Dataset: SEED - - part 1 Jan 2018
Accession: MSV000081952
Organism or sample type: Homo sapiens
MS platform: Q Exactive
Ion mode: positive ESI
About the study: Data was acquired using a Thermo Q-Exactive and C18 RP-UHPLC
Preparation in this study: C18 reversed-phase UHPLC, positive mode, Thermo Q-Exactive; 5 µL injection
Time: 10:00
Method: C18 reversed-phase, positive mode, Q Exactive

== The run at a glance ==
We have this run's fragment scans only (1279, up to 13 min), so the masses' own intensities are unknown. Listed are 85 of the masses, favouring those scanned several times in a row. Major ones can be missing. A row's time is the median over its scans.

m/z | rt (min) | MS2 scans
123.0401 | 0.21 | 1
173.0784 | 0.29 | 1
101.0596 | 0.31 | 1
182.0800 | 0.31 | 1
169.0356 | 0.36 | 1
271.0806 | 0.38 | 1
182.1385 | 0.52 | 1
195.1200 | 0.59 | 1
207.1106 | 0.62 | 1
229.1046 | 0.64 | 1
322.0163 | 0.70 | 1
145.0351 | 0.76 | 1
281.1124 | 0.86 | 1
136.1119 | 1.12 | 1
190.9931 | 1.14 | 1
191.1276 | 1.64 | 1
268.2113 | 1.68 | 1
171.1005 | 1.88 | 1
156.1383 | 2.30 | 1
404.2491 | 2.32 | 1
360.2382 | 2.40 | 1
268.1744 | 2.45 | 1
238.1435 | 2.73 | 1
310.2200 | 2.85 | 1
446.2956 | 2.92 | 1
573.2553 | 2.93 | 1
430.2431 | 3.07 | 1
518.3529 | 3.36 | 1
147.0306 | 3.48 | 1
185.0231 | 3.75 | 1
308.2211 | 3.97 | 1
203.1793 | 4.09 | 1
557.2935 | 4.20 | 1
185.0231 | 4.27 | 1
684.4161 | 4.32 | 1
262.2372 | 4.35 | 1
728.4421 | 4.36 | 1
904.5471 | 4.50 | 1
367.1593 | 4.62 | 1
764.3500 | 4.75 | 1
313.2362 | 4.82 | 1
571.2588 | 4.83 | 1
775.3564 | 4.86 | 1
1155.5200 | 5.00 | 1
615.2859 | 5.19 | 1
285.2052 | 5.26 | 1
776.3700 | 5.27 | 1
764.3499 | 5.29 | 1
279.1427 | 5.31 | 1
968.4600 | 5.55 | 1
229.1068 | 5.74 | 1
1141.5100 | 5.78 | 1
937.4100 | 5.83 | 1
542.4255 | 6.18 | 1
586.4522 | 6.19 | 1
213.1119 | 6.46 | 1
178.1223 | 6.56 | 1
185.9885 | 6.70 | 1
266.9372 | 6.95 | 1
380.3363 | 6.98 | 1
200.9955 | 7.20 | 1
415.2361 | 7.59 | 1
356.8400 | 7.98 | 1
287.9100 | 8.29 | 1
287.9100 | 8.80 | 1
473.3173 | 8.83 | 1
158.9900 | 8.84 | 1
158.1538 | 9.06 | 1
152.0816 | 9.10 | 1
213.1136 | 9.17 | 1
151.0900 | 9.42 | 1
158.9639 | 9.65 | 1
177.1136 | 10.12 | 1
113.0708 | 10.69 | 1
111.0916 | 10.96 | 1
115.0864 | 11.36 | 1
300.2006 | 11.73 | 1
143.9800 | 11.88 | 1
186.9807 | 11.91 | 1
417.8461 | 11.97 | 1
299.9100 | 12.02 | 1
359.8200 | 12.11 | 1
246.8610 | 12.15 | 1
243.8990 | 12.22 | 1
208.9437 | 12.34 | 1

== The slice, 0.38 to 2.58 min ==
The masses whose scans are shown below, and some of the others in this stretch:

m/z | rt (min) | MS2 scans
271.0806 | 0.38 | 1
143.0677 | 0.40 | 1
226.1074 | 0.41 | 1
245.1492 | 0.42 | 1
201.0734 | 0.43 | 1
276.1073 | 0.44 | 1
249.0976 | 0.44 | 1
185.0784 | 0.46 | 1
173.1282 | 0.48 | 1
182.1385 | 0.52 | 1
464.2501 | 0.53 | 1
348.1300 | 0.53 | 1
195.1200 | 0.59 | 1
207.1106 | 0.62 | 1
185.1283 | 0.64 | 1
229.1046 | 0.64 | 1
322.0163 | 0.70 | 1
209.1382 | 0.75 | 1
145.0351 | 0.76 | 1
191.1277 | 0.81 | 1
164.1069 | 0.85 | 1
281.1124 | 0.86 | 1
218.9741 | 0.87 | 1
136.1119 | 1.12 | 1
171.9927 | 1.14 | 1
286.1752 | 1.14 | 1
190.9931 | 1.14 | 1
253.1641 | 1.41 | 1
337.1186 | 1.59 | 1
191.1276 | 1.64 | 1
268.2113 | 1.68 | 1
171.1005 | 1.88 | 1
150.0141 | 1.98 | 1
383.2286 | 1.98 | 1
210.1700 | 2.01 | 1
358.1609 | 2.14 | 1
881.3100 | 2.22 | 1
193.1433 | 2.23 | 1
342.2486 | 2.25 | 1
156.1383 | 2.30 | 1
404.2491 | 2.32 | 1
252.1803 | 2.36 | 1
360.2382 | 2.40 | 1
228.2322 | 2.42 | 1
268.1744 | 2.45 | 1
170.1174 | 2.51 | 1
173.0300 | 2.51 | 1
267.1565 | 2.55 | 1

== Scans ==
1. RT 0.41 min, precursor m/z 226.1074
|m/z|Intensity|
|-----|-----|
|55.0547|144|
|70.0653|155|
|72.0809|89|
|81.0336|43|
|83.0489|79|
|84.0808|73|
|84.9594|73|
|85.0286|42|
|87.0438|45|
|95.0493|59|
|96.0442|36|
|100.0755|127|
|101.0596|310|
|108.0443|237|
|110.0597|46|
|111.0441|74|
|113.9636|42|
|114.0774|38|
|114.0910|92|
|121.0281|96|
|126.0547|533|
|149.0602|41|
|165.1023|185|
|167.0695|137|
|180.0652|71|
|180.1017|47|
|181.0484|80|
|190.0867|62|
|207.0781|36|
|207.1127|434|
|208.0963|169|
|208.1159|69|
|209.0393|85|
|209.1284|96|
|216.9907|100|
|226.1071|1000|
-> Ion formula C11H16NO4+; adduct and structure open. Confidence 0.99.
Fragment ions:
- 55.0547 C4H7+
- 70.0653 C4H8N+
- 72.0809 C4H10N+
- 81.0336 C5H5O+
- 83.0489 C5H7O+
- 84.0808 C5H10N+
- 85.0286 C4H5O2+
- 87.0438 C4H7O2+
- 95.0493 C6H7O+
- 96.0442 C5H6NO+
- 100.0755 C5H10NO+
- 101.0596 C5H9O2+
- 108.0443 C6H6NO+
- 110.0597 C6H8NO+
- 111.0441 C6H7O2+
- 114.0910 C6H12NO+
- 121.0281 C7H5O2+
- 126.0547 C6H8NO2+
- 149.0602 C9H9O2+ (C2H7NO2 lost)
- 167.0695 C9H11O3+ (C2H5NO lost)
- 180.0652 C9H10NO3+ (C2H6O lost)
- 180.1017 C10H14NO2+ (CH2O2 lost)
- 190.0867 C11H12NO2+ (2 H2O lost)
- 208.0963 C11H14NO3+ (H2O lost)
- 226.1071 C11H16NO4+ (precursor)
Possible structures for C11H15NO4 [M+H]+ (probability):
- 14% 5-(3-hydroxy-2-methyl-4-oxo-1-pyridinyl)pentanoic acid, Cc1c(O)c(=O)ccn1CCCCC(=O)O
- 5% O=C(O)C1=CN(C2CCC(CO)O2)C=CC1
- 4% ethyl 3-(3-hydroxy-2-methyl-4-oxo-1-pyridinyl)propanoate, CCOC(=O)CCn1ccc(=O)c(O)c1C
- 77% not listed

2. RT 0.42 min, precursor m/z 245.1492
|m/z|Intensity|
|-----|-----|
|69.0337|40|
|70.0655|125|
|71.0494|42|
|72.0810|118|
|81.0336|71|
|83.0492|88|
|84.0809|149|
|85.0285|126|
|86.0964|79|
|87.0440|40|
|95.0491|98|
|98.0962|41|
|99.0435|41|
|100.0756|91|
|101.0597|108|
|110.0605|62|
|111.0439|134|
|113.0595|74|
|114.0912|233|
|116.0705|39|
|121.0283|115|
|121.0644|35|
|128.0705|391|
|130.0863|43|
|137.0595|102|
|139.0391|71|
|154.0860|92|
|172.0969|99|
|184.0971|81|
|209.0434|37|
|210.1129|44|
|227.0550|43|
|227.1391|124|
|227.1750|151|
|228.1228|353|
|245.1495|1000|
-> Ion formula C11H21N2O4+; adduct and structure open. Confidence 0.99.
Fragment ions:
- 69.0337 C4H5O+
- 70.0655 C4H8N+
- 71.0494 C4H7O+
- 72.0810 C4H10N+
- 81.0336 C5H5O+
- 83.0492 C5H7O+
- 84.0809 C5H10N+
- 85.0285 C4H5O2+
- 86.0964 C5H12N+
- 87.0440 C4H7O2+
- 95.0491 C6H7O+
- 98.0962 C6H12N+
- 99.0435 C5H7O2+
- 100.0756 C5H10NO+
- 101.0597 C5H9O2+
- 110.0605 C6H8NO+
- 111.0439 C6H7O2+
- 113.0595 C6H9O2+
- 114.0912 C6H12NO+
- 116.0705 C5H10NO2+
- 121.0283 C7H5O2+
- 121.0644 C8H9O+
- 128.0705 C6H10NO2+
- 130.0863 C6H12NO2+
- 137.0595 C8H9O2+
- 154.0860 C8H12NO2+ (C3H9NO2 lost)
- 172.0969 C8H14NO3+ (C3H7NO lost)
- 184.0971 C9H14NO3+ (C2H7NO lost)
- 210.1129 C11H16NO3+ (H2O + NH3 lost)
- 227.1391 C11H19N2O3+ (H2O lost)
- 228.1228 C11H18NO4+ (NH3 lost)
- 245.1495 C11H21N2O4+ (precursor)

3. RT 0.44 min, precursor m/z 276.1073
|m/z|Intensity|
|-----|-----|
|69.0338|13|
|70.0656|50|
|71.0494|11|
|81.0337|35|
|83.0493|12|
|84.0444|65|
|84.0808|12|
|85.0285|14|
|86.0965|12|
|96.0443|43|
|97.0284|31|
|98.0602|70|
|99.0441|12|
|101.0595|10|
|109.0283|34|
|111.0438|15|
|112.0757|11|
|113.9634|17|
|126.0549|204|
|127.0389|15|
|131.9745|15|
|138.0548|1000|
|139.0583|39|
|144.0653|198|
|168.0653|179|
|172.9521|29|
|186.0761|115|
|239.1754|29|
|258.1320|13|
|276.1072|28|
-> Ion formula C11H18NO7+; adduct and structure open. Confidence 1.00. Likely class: Organooxygen compounds.
Fragment ions:
- 70.0656 C4H8N+
- 84.0444 C4H6NO+
- 96.0443 C5H6NO+
- 98.0602 C5H8NO+
- 126.0549 C6H8NO2+
- 138.0548 C7H8NO2+
- 144.0653 C6H10NO3+
- 168.0653 C8H10NO3+
- 186.0761 C8H12NO4+ (C3H6O3 lost)
- 276.1072 C11H18NO7+ (precursor)

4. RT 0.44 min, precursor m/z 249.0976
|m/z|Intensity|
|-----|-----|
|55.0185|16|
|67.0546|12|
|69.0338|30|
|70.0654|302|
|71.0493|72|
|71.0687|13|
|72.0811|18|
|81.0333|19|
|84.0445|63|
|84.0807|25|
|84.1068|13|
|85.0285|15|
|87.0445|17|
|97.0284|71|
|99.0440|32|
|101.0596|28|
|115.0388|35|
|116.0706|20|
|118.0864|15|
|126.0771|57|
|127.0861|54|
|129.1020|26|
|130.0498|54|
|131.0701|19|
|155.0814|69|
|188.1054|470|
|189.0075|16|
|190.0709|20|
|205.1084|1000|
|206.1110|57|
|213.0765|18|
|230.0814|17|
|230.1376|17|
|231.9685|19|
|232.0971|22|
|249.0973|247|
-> Candidate ion formulas, none certain: C11H13N4O3+, score 0.82. The first would be C11H12N4O3 as [M+H]+. If C11H13N4O3+: peaks explained: 205.1084 C10H13N4O+, 155.0814 C7H11N2O2+, 130.0498 C5H8NO3+, 97.0284 C5H5O2+, 84.0445 C4H6NO+, 71.0493 C4H7O+, 70.0654 C4H8N+. Losses from the precursor: CO2 to 205.1084.

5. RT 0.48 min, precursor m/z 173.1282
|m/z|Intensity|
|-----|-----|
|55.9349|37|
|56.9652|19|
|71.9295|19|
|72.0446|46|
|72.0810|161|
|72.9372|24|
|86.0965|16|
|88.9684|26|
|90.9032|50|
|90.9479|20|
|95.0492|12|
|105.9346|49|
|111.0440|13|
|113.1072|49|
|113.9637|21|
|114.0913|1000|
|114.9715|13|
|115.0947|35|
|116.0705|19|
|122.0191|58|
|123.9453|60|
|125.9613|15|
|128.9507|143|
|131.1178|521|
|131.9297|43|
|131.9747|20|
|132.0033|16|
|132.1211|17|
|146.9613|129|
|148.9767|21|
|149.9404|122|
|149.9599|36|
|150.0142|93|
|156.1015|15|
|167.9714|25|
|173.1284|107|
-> Ion C8H17N2O2+, likely [M+H]+ of C8H16N2O2; structure open. Confidence 0.96. Likely class: Carboxylic acids and derivatives.
Fragment ions:
- 72.0446 C3H6NO+
- 72.0810 C4H10N+
- 113.1072 C6H13N2+ (C2H4O2 lost)
- 114.0913 C6H12NO+ (C2H5NO lost)
- 131.1178 C6H15N2O+ (C2H2O lost)
- 173.1284 C8H17N2O2+ (precursor)

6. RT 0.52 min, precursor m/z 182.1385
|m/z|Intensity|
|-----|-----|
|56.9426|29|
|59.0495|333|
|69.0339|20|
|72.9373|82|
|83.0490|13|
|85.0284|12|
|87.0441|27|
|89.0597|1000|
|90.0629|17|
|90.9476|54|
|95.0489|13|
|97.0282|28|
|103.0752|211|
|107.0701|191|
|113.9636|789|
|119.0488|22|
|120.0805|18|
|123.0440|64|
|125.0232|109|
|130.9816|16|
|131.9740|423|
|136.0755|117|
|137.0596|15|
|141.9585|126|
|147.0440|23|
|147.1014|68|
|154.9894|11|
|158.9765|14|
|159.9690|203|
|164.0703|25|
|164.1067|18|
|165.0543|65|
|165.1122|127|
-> Ion C7H20NO4+, likely [M+NH4]+ of C7H16O4; structure open. Confidence 0.99. Likely class: Organooxygen compounds.
Fragment ions:
- 59.0495 C3H7O+
- 89.0597 C4H9O2+
- 103.0752 C5H11O2+
- 107.0701 C4H11O3+ (C3H9NO lost)
- 147.1014 C7H15O3+ (H2O + NH3 lost)
- 165.1122 C7H17O4+ (NH3 lost)
Possible structures for C7H16O4 [M+NH4]+ (probability):
- 28% Triethylene glycol monomethyl ether, COCCOCCOCCO
- 13% 1-[2-(2-hydroxyethoxy)ethoxy]propan-2-ol, CC(O)COCCOCCO
- 7% 3-[2-(2-hydroxyethoxy)ethoxy]propan-1-ol, OCCCOCCOCCO
- 3% 2-[2-(2-hydroxyethoxy)ethoxy]propan-1-ol, CC(CO)OCCOCCO (in silico)
- 49% not listed

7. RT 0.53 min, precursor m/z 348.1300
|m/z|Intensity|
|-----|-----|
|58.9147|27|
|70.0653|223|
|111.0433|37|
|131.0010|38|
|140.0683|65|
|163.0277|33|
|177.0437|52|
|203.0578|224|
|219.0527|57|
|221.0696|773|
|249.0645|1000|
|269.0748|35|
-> Small ions: 70.0653 C4H8N+.

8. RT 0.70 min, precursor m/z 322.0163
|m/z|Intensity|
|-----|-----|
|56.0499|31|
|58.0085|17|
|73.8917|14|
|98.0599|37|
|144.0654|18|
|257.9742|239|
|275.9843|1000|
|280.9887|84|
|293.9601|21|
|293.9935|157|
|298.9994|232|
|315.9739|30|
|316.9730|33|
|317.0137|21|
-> Likely inorganic or metal-containing ion. Confidence 0.80.

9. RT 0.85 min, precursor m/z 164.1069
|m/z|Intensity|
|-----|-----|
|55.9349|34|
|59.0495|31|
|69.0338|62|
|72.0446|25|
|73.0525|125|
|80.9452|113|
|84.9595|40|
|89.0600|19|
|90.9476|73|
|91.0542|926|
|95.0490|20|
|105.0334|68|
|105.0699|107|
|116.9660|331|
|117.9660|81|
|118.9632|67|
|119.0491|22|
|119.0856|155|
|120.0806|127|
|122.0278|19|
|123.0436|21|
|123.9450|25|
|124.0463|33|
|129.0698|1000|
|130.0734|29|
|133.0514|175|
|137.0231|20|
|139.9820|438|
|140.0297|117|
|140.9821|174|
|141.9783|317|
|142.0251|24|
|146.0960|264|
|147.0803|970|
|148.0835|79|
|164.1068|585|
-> Ion C10H14NO+, likely [M+H]+ of C10H13NO; structure open. Confidence 0.97.
Fragment ions:
- 69.0338 C4H5O+ (C6H9N lost)
- 91.0542 C7H7+ (C3H7NO lost)
- 105.0334 C7H5O+ (C3H9N lost)
- 105.0699 C8H9+ (C2H5NO lost)
- 119.0856 C9H11+ (CH3NO lost)
- 120.0806 C8H10N+ (C2H4O lost)
- 129.0698 C10H9+ (H2O + NH3 lost)
- 146.0960 C10H12N+ (H2O lost)
- 147.0803 C10H11O+ (NH3 lost)
- 164.1068 C10H14NO+ (precursor)
Possible structures for C10H13NO [M+H]+ (probability):
- 45% 3-amino-4-phenylbutan-2-one, CC(=O)C(N)Cc1ccccc1
- 55% not listed

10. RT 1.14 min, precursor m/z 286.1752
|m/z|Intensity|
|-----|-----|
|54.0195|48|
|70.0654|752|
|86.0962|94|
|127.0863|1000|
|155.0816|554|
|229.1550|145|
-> Ion C13H24N3O4+, likely [M+H]+ of C13H23N3O4; structure open. Confidence 0.98.
Fragment ions:
- 70.0654 C4H8N+
- 86.0962 C5H12N+
- 127.0863 C6H11N2O+
- 155.0816 C7H11N2O2+
- 229.1550 C11H21N2O3+ (C2H3NO lost)
Possible structures for C13H23N3O4 [M+H]+ (probability):
- 16% Gly-Pro-Ile, CCC(C)C(NC(=O)C1CCCN1C(=O)CN)C(=O)O
- 10% Gly-Pro-Leu, CC(C)CC(NC(=O)C1CCCN1C(=O)CN)C(=O)O
- 74% not listed

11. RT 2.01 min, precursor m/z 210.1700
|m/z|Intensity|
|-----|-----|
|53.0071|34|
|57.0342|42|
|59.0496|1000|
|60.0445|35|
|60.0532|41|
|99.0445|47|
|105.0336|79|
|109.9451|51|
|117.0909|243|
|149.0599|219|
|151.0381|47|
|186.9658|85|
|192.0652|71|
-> Ion C9H24NO4+, likely [M+NH4]+ of C9H20O4; structure open. Confidence 0.97. Likely class: Organooxygen compounds.
Fragment ions:
- 57.0342 C3H5O+
- 59.0496 C3H7O+
- 99.0445 C5H7O2+
- 117.0909 C6H13O2+
Possible structures for C9H20O4 [M+NH4]+ (probability):
- 8% 2-[2-(2-hydroxypropoxy)propoxy]propan-1-ol, CC(O)COC(C)COC(C)CO
- 8% 3-[3-(3-hydroxypropoxy)propoxy]propan-1-ol, OCCCOCCCOCCCO
- 84% not listed

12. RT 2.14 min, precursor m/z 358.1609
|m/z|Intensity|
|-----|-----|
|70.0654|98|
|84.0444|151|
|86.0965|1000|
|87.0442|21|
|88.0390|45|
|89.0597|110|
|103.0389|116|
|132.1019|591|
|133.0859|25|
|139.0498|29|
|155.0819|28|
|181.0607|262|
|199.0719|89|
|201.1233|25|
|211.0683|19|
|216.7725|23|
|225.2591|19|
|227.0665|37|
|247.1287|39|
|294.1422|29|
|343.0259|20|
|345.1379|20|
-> Ion C15H24N3O7+, likely [M+H]+ of C15H23N3O7; structure open. Confidence 0.90.
Fragment ions:
- 70.0654 C4H8N+
- 84.0444 C4H6NO+
- 86.0965 C5H12N+
- 88.0390 C3H6NO2+
- 89.0597 C4H9O2+
- 103.0389 C4H7O3+
- 132.1019 C6H14NO2+
- 181.0607 C8H9N2O3+
- 199.0719 C8H11N2O4+
Possible structures for C15H23N3O7 [M+H]+ (probability):
- 14% CCC(C)C(NC(=O)C(CC(=O)O)NC(=O)C1CCC(=O)N1)C(=O)O (in silico)
- 86% not listed

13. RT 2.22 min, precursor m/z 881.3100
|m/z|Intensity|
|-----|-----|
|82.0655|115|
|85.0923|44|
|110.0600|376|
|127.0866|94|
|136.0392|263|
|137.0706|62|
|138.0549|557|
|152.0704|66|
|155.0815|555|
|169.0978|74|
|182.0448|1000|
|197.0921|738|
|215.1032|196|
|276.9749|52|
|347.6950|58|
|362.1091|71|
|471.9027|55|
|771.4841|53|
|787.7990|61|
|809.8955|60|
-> Small ions: 155.0815 C7H11N2O2+, 152.0704 C8H10NO2+, 138.0549 C7H8NO2+, 127.0866 C6H11N2O+, 110.0600 C6H8NO+, 82.0655 C5H8N+.

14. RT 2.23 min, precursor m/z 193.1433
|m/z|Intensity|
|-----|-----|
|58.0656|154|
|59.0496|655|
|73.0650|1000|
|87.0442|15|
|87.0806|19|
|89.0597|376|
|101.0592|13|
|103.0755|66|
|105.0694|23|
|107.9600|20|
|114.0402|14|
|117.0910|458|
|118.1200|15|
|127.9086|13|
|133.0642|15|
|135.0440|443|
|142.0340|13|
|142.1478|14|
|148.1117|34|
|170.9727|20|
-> Ion C9H21O4+, likely [M+H]+ of C9H20O4; structure open. Confidence 0.99. Likely class: Organooxygen compounds.
Fragment ions:
- 59.0496 C3H7O+
- 73.0650 C4H9O+
- 89.0597 C4H9O2+
- 103.0755 C5H11O2+ (C4H10O2 lost)
- 117.0910 C6H13O2+ (C3H8O2 lost)

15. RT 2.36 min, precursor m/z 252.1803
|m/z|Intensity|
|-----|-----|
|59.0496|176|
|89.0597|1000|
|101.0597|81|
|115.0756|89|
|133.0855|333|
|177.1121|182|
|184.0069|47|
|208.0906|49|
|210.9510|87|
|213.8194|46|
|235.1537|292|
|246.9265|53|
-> Ion formula C11H26NO5+; adduct and structure open. Confidence 1.00.
Fragment ions:
- 59.0496 C3H7O+
- 89.0597 C4H9O2+
- 101.0597 C5H9O2+
- 115.0756 C6H11O2+
- 133.0855 C6H13O3+
- 177.1121 C8H17O4+ (C3H9NO lost)
- 235.1537 C11H23O5+ (NH3 lost)

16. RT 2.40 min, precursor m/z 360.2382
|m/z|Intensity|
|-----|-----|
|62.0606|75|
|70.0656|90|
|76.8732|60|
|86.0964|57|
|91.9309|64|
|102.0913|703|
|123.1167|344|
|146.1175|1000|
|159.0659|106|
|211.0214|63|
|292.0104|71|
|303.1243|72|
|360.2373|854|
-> Ion C18H34NO6+, likely [M+H]+ of C18H33NO6; structure open. Confidence 0.95.
Fragment ions:
- 62.0606 C2H8NO+
- 70.0656 C4H8N+
- 86.0964 C5H12N+
- 102.0913 C5H12NO+
- 123.1167 C9H15+
- 146.1175 C7H16NO2+
- 159.0659 C7H11O4+
- 360.2373 C18H34NO6+ (precursor)
Possible structures for C18H33NO6 [M+H]+ (probability):
- 4% COC(=O)CCC(=O)OC1CC(C)(C)N(OCC(C)(C)O)C(C)(C)C1
- 3% CC(C)(O)CON1C(C)(C)CC(OC(=O)CCCC(=O)O)CC1(C)C
- 3% CC1(C)CC(O)CC(C)(C)N1CCOCCOC(=O)CCCC(=O)O (in silico)
- 90% not listed

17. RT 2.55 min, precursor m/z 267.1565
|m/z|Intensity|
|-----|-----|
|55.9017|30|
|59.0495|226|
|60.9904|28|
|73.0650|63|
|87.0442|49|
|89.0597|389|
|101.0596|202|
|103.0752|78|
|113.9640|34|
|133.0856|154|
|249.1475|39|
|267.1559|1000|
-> Candidate ion formulas, none certain: C13H24NaO4+, score 0.29. Small ions: 133.0856 C6H13O3+, 103.0752 C5H11O2+, 101.0596 C5H9O2+, 89.0597 C4H9O2+, 87.0442 C4H7O2+, 73.0650 C4H9O+, 59.0495 C3H7O+.

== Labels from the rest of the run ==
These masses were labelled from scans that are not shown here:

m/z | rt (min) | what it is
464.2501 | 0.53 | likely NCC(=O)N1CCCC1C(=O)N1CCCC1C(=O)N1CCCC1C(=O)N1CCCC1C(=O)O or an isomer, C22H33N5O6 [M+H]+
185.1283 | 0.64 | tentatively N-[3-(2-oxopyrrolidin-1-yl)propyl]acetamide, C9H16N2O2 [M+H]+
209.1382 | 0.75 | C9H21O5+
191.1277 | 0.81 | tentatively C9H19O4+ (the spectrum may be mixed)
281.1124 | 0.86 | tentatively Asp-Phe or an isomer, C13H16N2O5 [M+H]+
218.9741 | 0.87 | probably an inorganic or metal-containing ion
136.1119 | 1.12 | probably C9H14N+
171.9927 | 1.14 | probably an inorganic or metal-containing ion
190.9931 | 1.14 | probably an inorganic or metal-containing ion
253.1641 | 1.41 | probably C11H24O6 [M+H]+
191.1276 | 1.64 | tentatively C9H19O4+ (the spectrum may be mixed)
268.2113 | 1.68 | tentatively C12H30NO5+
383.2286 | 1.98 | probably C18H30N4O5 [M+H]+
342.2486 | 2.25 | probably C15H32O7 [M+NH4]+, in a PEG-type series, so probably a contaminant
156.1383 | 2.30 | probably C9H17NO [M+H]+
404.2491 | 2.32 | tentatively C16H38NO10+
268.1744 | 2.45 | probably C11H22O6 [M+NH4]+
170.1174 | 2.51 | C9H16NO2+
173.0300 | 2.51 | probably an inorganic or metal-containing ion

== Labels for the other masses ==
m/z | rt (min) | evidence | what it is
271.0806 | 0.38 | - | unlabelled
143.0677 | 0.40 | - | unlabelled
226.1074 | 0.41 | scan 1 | C11H16NO4+
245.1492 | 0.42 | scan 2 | C11H21N2O4+
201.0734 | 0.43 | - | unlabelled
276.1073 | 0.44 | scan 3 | C11H18NO7+
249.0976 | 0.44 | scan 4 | unlabelled
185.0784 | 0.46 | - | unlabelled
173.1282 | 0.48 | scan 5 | probably C8H16N2O2 [M+H]+
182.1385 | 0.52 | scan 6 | probably C7H16O4 [M+NH4]+
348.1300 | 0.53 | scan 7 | unlabelled
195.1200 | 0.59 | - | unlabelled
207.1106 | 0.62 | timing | probably [M+Na]+ of the molecule that gives 185.1283 (tentatively N-[3-(2-oxopyrrolidin-1-yl)propyl]acetamide)
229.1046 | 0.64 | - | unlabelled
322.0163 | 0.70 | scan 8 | probably an inorganic or metal-containing ion
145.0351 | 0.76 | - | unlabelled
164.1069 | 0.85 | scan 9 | probably C10H13NO [M+H]+
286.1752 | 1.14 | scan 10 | probably C13H23N3O4 [M+H]+
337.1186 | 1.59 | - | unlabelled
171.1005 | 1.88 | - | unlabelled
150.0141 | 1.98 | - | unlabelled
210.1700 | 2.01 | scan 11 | probably C9H20O4 [M+NH4]+, in a PEG-type series, so probably a contaminant
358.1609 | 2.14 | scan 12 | probably C15H23N3O7 [M+H]+
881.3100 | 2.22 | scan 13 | unlabelled
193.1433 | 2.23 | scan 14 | probably C9H20O4 [M+H]+
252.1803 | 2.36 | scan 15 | C11H26NO5+
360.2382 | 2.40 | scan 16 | probably C18H33NO6 [M+H]+
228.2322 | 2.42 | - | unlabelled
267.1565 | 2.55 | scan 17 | unlabelled

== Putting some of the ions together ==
- At 0.64 min, 2 masses probably come from one molecule, tentatively N-[3-(2-oxopyrrolidin-1-yl)propyl]acetamide (C9H16N2O2): 185.1283 [M+H]+ and 207.1106 [M+Na]+.